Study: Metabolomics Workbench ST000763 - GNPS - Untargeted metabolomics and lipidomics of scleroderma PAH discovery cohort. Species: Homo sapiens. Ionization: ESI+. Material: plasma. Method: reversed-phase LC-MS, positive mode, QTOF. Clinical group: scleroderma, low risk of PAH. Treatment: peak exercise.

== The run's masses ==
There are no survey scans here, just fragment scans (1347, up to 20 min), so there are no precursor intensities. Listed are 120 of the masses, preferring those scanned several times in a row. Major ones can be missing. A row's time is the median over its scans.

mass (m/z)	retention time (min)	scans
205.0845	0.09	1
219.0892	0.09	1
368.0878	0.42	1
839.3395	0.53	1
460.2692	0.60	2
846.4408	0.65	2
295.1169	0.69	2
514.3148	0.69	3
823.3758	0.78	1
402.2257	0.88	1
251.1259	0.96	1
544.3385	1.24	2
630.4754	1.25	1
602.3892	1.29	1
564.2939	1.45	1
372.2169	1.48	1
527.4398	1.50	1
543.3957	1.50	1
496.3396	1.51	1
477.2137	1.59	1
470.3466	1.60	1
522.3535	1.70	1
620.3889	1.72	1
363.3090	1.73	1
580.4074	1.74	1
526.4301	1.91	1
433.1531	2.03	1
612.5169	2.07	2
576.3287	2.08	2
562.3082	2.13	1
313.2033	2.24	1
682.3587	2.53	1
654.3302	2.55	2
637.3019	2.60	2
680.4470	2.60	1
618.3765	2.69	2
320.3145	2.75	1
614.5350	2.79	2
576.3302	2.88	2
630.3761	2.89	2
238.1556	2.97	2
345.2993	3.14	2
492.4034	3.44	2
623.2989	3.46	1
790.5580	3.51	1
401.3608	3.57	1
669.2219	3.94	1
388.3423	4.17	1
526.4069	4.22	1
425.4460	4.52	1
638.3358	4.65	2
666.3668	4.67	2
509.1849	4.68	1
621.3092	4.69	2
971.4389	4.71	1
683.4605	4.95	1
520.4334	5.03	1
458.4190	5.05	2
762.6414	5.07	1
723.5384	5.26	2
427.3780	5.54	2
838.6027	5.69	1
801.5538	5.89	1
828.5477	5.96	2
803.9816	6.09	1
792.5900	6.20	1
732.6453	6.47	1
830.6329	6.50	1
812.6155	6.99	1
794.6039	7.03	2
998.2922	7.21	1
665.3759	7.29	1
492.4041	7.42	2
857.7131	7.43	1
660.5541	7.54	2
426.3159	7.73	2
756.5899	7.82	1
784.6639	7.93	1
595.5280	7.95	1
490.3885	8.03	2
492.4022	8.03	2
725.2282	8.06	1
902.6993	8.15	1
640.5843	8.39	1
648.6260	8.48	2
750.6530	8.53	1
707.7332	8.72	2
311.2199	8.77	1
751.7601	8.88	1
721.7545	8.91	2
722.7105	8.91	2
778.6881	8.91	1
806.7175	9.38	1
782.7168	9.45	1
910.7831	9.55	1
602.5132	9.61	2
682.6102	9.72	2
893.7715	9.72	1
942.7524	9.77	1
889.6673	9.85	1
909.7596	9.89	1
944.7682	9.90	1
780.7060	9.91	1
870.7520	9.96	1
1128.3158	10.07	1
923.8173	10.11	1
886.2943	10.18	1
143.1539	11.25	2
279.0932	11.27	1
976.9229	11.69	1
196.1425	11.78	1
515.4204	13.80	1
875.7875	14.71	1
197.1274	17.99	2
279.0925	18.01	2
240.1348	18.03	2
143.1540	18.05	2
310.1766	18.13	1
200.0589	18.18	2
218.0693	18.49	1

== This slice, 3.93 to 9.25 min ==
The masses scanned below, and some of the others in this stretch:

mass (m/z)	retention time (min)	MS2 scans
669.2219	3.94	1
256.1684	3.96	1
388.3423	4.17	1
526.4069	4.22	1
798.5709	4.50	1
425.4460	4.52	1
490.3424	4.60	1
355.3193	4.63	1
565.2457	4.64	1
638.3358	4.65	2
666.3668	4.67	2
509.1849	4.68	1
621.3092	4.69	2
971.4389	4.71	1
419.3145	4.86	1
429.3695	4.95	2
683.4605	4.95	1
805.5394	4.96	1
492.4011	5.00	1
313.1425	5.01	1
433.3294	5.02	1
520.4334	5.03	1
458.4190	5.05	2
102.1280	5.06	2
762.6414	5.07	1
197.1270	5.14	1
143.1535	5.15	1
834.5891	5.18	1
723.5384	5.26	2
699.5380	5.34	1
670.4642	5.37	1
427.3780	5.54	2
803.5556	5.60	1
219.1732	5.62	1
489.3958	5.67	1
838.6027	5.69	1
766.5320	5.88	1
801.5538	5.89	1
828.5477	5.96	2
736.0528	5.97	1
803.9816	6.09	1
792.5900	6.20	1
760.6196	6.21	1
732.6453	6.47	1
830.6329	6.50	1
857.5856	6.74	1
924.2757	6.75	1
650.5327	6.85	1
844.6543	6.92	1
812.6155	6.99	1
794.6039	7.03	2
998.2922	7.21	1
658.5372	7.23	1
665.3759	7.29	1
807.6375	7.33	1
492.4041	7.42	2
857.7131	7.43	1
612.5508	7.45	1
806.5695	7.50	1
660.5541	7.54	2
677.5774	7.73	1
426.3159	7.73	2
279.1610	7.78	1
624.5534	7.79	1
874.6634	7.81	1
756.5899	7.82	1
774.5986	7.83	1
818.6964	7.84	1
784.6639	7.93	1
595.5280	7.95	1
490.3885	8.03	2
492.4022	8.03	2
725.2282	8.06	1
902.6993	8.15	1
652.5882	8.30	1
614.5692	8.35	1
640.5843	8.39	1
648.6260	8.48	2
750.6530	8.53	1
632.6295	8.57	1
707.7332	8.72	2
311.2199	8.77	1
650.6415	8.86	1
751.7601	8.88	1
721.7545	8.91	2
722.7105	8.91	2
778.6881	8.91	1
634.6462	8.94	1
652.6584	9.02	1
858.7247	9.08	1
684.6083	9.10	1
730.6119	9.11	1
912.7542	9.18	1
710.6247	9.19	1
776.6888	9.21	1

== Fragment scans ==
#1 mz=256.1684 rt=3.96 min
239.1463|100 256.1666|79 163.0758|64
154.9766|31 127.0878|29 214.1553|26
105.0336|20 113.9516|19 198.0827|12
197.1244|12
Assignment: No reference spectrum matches. No confident formula. By mass alone: 127.0878 C6H11N2O+.

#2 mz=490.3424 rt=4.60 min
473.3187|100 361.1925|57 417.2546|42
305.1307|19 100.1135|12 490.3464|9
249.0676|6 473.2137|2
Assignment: Best ion formula, uncertain: C29H49NO3P+.
Peaks: 249.0676 = C13H14O3P+; 305.1307 = C17H22O3P+; 361.1925 = C21H30O3P+; 417.2546 = C25H38O3P+; 473.3187 = C29H46O3P+; 490.3464 = C29H49NO3P+ precursor

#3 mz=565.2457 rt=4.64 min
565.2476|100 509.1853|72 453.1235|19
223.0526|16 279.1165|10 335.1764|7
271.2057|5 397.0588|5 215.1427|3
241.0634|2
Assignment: Best ion formula, uncertain: C29H43O7P2+.
Peaks: 215.1427 = C15H19O+; 223.0526 = C11H12O3P+; 271.2057 = C19H27O+; 397.0588 = C17H19O7P2+; 453.1235 = C21H27O7P2+; 509.1853 = C25H35O7P2+; 565.2476 = C29H43O7P2+ precursor

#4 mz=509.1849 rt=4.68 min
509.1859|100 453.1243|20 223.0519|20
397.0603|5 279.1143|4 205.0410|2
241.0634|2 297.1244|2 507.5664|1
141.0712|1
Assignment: Reads as metal adduct ion.

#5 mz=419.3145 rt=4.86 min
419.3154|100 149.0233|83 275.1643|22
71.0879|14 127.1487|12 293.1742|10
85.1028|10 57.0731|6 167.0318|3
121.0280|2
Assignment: Likely Diisononyl phthalate, CC(C)CCCCCCOC(=O)c1ccccc1C(=O)OCCCCCCC(C)C or a close isomer (C26H42O4, [M+H]+). Likely class: Benzene and substituted derivatives.
Peaks: 127.1487 = C9H19+; 149.0233 = C8H5O3+; 275.1643 = C17H23O3+; 293.1742 = C17H25O4+; 419.3154 = C26H43O4+ precursor

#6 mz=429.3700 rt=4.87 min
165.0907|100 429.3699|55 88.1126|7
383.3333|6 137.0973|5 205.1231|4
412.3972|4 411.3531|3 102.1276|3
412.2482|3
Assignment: Composition C29H49O2+; not identified further. A better scan would help confirm this.
Peaks: 137.0973 = C9H13O+; 165.0907 = C10H13O2+; 205.1231 = C13H17O2+; 383.3333 = C27H43O+; 429.3699 = C29H49O2+ precursor

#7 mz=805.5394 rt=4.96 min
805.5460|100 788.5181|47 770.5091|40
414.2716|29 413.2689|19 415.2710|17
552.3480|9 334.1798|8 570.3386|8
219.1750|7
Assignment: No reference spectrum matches. No confident formula. Mass differences fit NH3 to 788.5181, H2O + NH3 to 770.5091.

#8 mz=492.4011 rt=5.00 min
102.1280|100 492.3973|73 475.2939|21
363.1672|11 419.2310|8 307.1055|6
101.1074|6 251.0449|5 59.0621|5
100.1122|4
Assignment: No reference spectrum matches. No confident formula. By mass alone: 102.1280 C6H16N+, 101.1074 C5H13N2+.

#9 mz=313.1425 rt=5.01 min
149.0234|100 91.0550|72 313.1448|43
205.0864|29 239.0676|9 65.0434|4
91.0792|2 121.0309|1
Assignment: Likely Benzyl butyl phthalate, CCCCOC(=O)c1ccccc1C(=O)OCc1ccccc1 or a close isomer (C19H20O4, [M+H]+). Likely class: Benzene and substituted derivatives.
Ranked candidates for C19H20O4 [M+H]+: Benzyl butyl phthalate, CCCCOC(=O)c1ccccc1C(=O)OCc1ccccc1 45%; other 55%
Peaks: 91.0550 = C7H7+; 149.0234 = C8H5O3+; 205.0864 = C12H13O3+; 313.1448 = C19H21O4+ precursor

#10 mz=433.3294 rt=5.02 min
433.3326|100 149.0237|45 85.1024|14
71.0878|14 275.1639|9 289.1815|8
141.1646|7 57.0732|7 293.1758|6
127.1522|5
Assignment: C27H45O4+; most likely C27H44O4 as [M+H]+. No structure assigned. Likely class: Benzene and substituted derivatives.
Peaks: 85.1024 = C6H13+; 141.1646 = C10H21+; 149.0237 = C8H5O3+; 275.1639 = C17H23O3+; 289.1815 = C18H25O3+; 293.1758 = C17H25O4+; 433.3326 = C27H45O4+ precursor

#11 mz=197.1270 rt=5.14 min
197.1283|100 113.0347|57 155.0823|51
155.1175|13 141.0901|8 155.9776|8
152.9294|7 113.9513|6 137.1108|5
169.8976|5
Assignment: C10H17N2O2+; most likely C10H16N2O2 as [M+H]+. No structure assigned. A better scan would help confirm this.
Peaks: 113.0347 = C4H5N2O2+; 155.0823 = C7H11N2O2+; 155.1175 = C8H15N2O+; 197.1283 = C10H17N2O2+ precursor

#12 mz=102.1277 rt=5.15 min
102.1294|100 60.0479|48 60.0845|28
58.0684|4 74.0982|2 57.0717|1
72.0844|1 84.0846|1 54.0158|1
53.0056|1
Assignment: Best ion formula, uncertain: C6H16N+.

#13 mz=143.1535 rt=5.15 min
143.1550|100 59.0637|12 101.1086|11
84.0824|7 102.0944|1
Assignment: Best ion formula, uncertain: C8H19N2+. The call may need more than this one scan.

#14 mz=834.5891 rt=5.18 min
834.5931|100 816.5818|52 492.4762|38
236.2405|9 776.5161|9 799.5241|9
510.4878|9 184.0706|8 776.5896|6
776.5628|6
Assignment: A weak lead: Hex2Cer 32:1;O2, C44H83NO13, [M+H]+.
Peaks: 492.4762 = C32H62NO2+; 510.4878 = C32H64NO3+; 776.5161 = C40H74NO13+; 776.5896 = C42H82NO11+; 816.5818 = C44H82NO12+; 834.5931 = C44H84NO13+ precursor

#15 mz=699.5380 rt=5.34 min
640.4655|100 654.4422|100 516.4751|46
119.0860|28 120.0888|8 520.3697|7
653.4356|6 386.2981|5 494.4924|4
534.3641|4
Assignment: C37H77N2NaO6P+; most likely C37H77N2O6P as [M+Na]+. No structure assigned. A better scan would help confirm this.
Peaks: 119.0860 = C9H11+; 494.4924 = C32H64NO2+; 516.4751 = C32H63NNaO2+; 640.4655 = C34H68NNaO6P+

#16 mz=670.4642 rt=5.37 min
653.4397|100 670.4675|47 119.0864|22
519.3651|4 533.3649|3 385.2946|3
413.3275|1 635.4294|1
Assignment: C40H64NO7+; most likely C40H60O7 as [M+NH4]+. No structure assigned.
Peaks: 119.0864 = C9H11+; 653.4397 = C40H61O7+; 670.4675 = C40H64NO7+ precursor

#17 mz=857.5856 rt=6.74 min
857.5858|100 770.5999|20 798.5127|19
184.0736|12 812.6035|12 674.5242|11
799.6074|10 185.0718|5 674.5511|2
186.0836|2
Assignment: Probably PC 40:6, C48H84NO8P, as [M+Na]+. What was isolated is the M+1 isotope of that ion.

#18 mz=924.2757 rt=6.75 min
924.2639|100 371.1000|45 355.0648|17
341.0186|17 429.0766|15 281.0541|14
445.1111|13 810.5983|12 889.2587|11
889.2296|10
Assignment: Reads as siloxane background ion. A better scan would help confirm this.

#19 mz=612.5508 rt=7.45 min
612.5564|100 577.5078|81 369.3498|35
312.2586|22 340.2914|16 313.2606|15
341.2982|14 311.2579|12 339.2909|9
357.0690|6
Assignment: Composition C37H74NO5+; not identified further.

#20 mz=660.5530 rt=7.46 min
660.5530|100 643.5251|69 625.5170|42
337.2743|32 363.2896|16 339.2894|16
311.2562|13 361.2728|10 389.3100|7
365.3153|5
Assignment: Level 4: C39H75NO5 | [M+Na]+.
Peaks: 311.2562 = C17H36NaO3+; 643.5251 = C39H72NaO5+; 660.5530 = C39H75NNaO5+ precursor

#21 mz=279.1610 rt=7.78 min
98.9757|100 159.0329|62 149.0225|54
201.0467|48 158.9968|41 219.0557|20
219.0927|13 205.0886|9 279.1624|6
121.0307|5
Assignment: Probably not a sample metabolite as such: calcium adduct ion, CaC10H27N2O4+.

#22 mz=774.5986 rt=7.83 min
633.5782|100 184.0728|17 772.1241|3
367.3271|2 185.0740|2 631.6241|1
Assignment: Composition C43H85NO8P+; not identified further. Likely class: Glycerophospholipids.
Peaks: 184.0728 = C5H15NO4P+

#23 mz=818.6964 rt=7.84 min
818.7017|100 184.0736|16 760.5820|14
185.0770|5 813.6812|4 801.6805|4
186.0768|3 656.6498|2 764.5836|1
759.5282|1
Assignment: Level 3: PC O-39:0 | C47H96NO7P | [M+H]+. Sum composition; the individual chains are not resolved.
Peaks: 184.0736 = C5H15NO4P+; 818.7017 = C47H97NO7P+ precursor

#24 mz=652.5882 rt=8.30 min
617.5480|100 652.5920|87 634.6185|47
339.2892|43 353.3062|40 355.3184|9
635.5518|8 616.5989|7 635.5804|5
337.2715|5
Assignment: Level 3: DG 18:1_19:1 | C40H74O5 | [M+NH4]+.
Peaks: 339.2892 = C21H39O3+; 353.3062 = C22H41O3+; 652.5920 = C40H78NO5+ precursor

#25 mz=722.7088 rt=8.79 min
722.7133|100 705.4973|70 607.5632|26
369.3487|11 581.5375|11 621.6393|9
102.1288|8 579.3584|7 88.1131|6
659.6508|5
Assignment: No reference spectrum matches. No confident formula. By mass alone: 102.1288 C6H16N+, 88.1131 C5H14N+.

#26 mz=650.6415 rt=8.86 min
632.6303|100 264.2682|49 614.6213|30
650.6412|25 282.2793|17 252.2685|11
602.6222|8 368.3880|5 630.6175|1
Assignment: Lipid: Cer 18:1;O2/24:0 (C42H83NO3, [M+H]+).
Peaks: 252.2685 = C17H34N+; 264.2682 = C18H34N+; 282.2793 = C18H36NO+; 368.3880 = C24H50NO+; 602.6222 = C41H80NO+; 650.6412 = C42H84NO3+ precursor

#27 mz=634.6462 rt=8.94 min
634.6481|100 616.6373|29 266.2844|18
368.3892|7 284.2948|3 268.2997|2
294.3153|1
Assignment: Composition C42H84NO2+; not identified further.
Peaks: 266.2844 = C18H36N+; 268.2997 = C18H38N+; 284.2948 = C18H38NO+; 368.3892 = C24H50NO+; 616.6373 = C42H82NO+; 634.6481 = C42H84NO2+ precursor

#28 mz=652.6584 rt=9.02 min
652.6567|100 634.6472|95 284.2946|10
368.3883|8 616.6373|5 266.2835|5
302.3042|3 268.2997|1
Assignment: Cer 42:0;O2, C42H85NO3, [M+H]+ (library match). Sum composition; the individual chains are not resolved. (ceramide).
Peaks: 266.2835 = C18H36N+; 268.2997 = C18H38N+; 284.2946 = C18H38NO+; 368.3883 = C24H50NO+; 616.6373 = C42H82NO+; 652.6567 = C42H86NO3+ precursor

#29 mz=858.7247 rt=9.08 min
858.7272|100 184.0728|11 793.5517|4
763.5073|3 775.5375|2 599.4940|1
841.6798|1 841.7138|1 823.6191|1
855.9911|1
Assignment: ether phosphatidylcholine; PC O-42:1; C50H100NO7P; [M+H]+. Only the total of carbons and double bonds is known.
Peaks: 184.0728 = C5H15NO4P+; 858.7272 = C50H101NO7P+ precursor

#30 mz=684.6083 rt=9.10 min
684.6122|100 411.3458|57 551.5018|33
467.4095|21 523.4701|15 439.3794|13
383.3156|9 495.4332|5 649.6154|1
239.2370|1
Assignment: Lipid: TG 38:0 (C41H78O6, [M+NH4]+). Sum composition; the individual chains are not resolved.
Peaks: 383.3156 = C23H43O4+; 411.3458 = C25H47O4+; 439.3794 = C27H51O4+; 467.4095 = C29H55O4+; 551.5018 = C35H67O4+; 684.6122 = C41H82NO6+ precursor

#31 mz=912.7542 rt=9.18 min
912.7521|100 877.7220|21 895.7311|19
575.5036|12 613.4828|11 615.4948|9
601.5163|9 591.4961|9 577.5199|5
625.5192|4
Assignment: Best ion formula, uncertain: C57H100NO7+. Likely class: Glycerolipids. What was isolated is the M+2 isotope of that ion.

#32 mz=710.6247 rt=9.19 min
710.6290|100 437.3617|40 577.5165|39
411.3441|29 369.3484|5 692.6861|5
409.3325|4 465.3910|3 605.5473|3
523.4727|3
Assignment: Lipid: TG 40:1 (C43H80O6, [M+NH4]+).
Peaks: 409.3325 = C25H45O4+; 437.3617 = C27H49O4+; 523.4727 = C33H63O4+; 710.6290 = C43H84NO6+ precursor

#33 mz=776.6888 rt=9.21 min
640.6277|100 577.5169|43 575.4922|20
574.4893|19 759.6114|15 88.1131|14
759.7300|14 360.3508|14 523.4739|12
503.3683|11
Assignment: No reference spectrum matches. No confident formula. By mass alone: 88.1131 C5H14N+.

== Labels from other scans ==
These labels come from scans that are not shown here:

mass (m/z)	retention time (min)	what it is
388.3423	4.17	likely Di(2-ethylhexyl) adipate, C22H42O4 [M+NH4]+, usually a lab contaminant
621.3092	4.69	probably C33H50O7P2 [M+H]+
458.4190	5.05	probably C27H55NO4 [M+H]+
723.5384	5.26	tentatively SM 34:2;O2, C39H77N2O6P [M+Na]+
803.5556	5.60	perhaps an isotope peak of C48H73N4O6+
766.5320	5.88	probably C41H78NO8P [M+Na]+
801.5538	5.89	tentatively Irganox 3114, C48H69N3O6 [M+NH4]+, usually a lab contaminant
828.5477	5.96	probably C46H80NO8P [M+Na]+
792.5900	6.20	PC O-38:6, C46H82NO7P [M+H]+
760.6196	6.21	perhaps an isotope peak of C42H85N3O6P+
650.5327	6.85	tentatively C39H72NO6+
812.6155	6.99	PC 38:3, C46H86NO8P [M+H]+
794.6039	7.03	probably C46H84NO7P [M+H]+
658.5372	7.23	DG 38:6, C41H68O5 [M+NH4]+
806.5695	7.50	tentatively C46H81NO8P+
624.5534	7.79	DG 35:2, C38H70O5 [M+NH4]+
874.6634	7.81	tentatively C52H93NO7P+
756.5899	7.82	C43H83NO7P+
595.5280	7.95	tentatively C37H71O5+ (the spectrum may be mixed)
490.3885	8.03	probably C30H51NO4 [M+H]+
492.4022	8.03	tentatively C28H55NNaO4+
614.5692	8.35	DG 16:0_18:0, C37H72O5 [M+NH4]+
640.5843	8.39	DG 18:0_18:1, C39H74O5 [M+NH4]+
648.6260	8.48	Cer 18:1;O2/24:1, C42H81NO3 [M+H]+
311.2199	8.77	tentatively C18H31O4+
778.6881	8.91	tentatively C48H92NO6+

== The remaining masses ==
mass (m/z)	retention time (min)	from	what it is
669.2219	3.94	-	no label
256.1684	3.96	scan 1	no label
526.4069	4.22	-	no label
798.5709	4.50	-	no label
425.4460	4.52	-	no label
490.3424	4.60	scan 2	tentatively C29H49NO3P+
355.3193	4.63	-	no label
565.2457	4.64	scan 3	tentatively C29H43O7P2+
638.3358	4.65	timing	probably [M+NH4]+ of the molecule that gives 621.3092 (C33H50O7P2)
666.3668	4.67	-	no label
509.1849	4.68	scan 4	probably a metal adduct ion
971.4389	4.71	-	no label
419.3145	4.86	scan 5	likely Diisononyl phthalate or an isomer, C26H42O4 [M+H]+, usually a lab contaminant
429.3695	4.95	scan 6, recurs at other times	probably C29H49O2+ (perhaps background, or a peak's tail)
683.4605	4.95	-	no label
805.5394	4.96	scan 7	no label
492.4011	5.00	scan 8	no label
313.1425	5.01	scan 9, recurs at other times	likely Benzyl butyl phthalate or an isomer, C19H20O4 [M+H]+, usually a lab contaminant (perhaps background, or a peak's tail)
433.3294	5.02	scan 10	probably C27H44O4 [M+H]+
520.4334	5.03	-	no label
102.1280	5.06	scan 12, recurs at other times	tentatively C6H16N+ (perhaps background, or a peak's tail)
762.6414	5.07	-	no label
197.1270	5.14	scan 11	probably C10H16N2O2 [M+H]+
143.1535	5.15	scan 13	tentatively C8H19N2+
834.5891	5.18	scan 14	tentatively Hex2Cer 32:1;O2, C44H83NO13 [M+H]+
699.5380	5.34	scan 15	probably C37H77N2O6P [M+Na]+
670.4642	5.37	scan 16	probably C40H60O7 [M+NH4]+
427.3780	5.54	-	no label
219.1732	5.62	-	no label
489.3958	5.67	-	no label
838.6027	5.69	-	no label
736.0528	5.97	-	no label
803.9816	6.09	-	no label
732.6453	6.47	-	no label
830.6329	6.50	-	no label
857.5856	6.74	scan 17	perhaps an isotope peak of C48H84NNaO8P+
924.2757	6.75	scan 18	probably a siloxane background ion
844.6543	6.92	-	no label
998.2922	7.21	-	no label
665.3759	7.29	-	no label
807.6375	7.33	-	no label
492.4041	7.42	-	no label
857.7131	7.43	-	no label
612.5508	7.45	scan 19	probably C37H74NO5+
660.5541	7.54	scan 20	probably C39H75NO5 [M+Na]+
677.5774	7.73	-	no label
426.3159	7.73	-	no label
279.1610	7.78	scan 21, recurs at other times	probably a calcium adduct ion (perhaps background, or a peak's tail)
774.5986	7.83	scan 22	C43H85NO8P+
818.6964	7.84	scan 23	PC O-39:0, C47H96NO7P [M+H]+
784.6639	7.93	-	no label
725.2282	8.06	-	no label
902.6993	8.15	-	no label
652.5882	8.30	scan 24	DG 18:1_19:1, C40H74O5 [M+NH4]+
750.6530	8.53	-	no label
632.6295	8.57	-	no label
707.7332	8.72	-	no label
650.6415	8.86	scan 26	Cer 18:1;O2/24:0, C42H83NO3 [M+H]+
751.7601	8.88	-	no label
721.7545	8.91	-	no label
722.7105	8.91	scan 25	no label
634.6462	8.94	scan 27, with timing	probably [M+H-H2O]+ of the molecule that gives 652.6584 (putatively Cer 42:0;O2)
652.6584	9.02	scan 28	putatively Cer 42:0;O2, C42H85NO3 [M+H]+
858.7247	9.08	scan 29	PC O-42:1, C50H100NO7P [M+H]+
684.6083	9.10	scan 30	TG 38:0, C41H78O6 [M+NH4]+
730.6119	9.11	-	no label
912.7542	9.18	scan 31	perhaps an isotope peak of C57H100NO7+
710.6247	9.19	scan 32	TG 40:1, C43H80O6 [M+NH4]+
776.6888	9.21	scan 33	no label

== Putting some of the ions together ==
- At 4.69 min, 2 masses probably come from one molecule, C33H50O7P2: 621.3092 [M+H]+ and 638.3358 [M+NH4]+.
- At 9.02 min, 2 masses probably come from one molecule, putatively Cer 42:0;O2 (C42H85NO3): 652.6584 [M+H]+ and 634.6462 [M+H-H2O]+.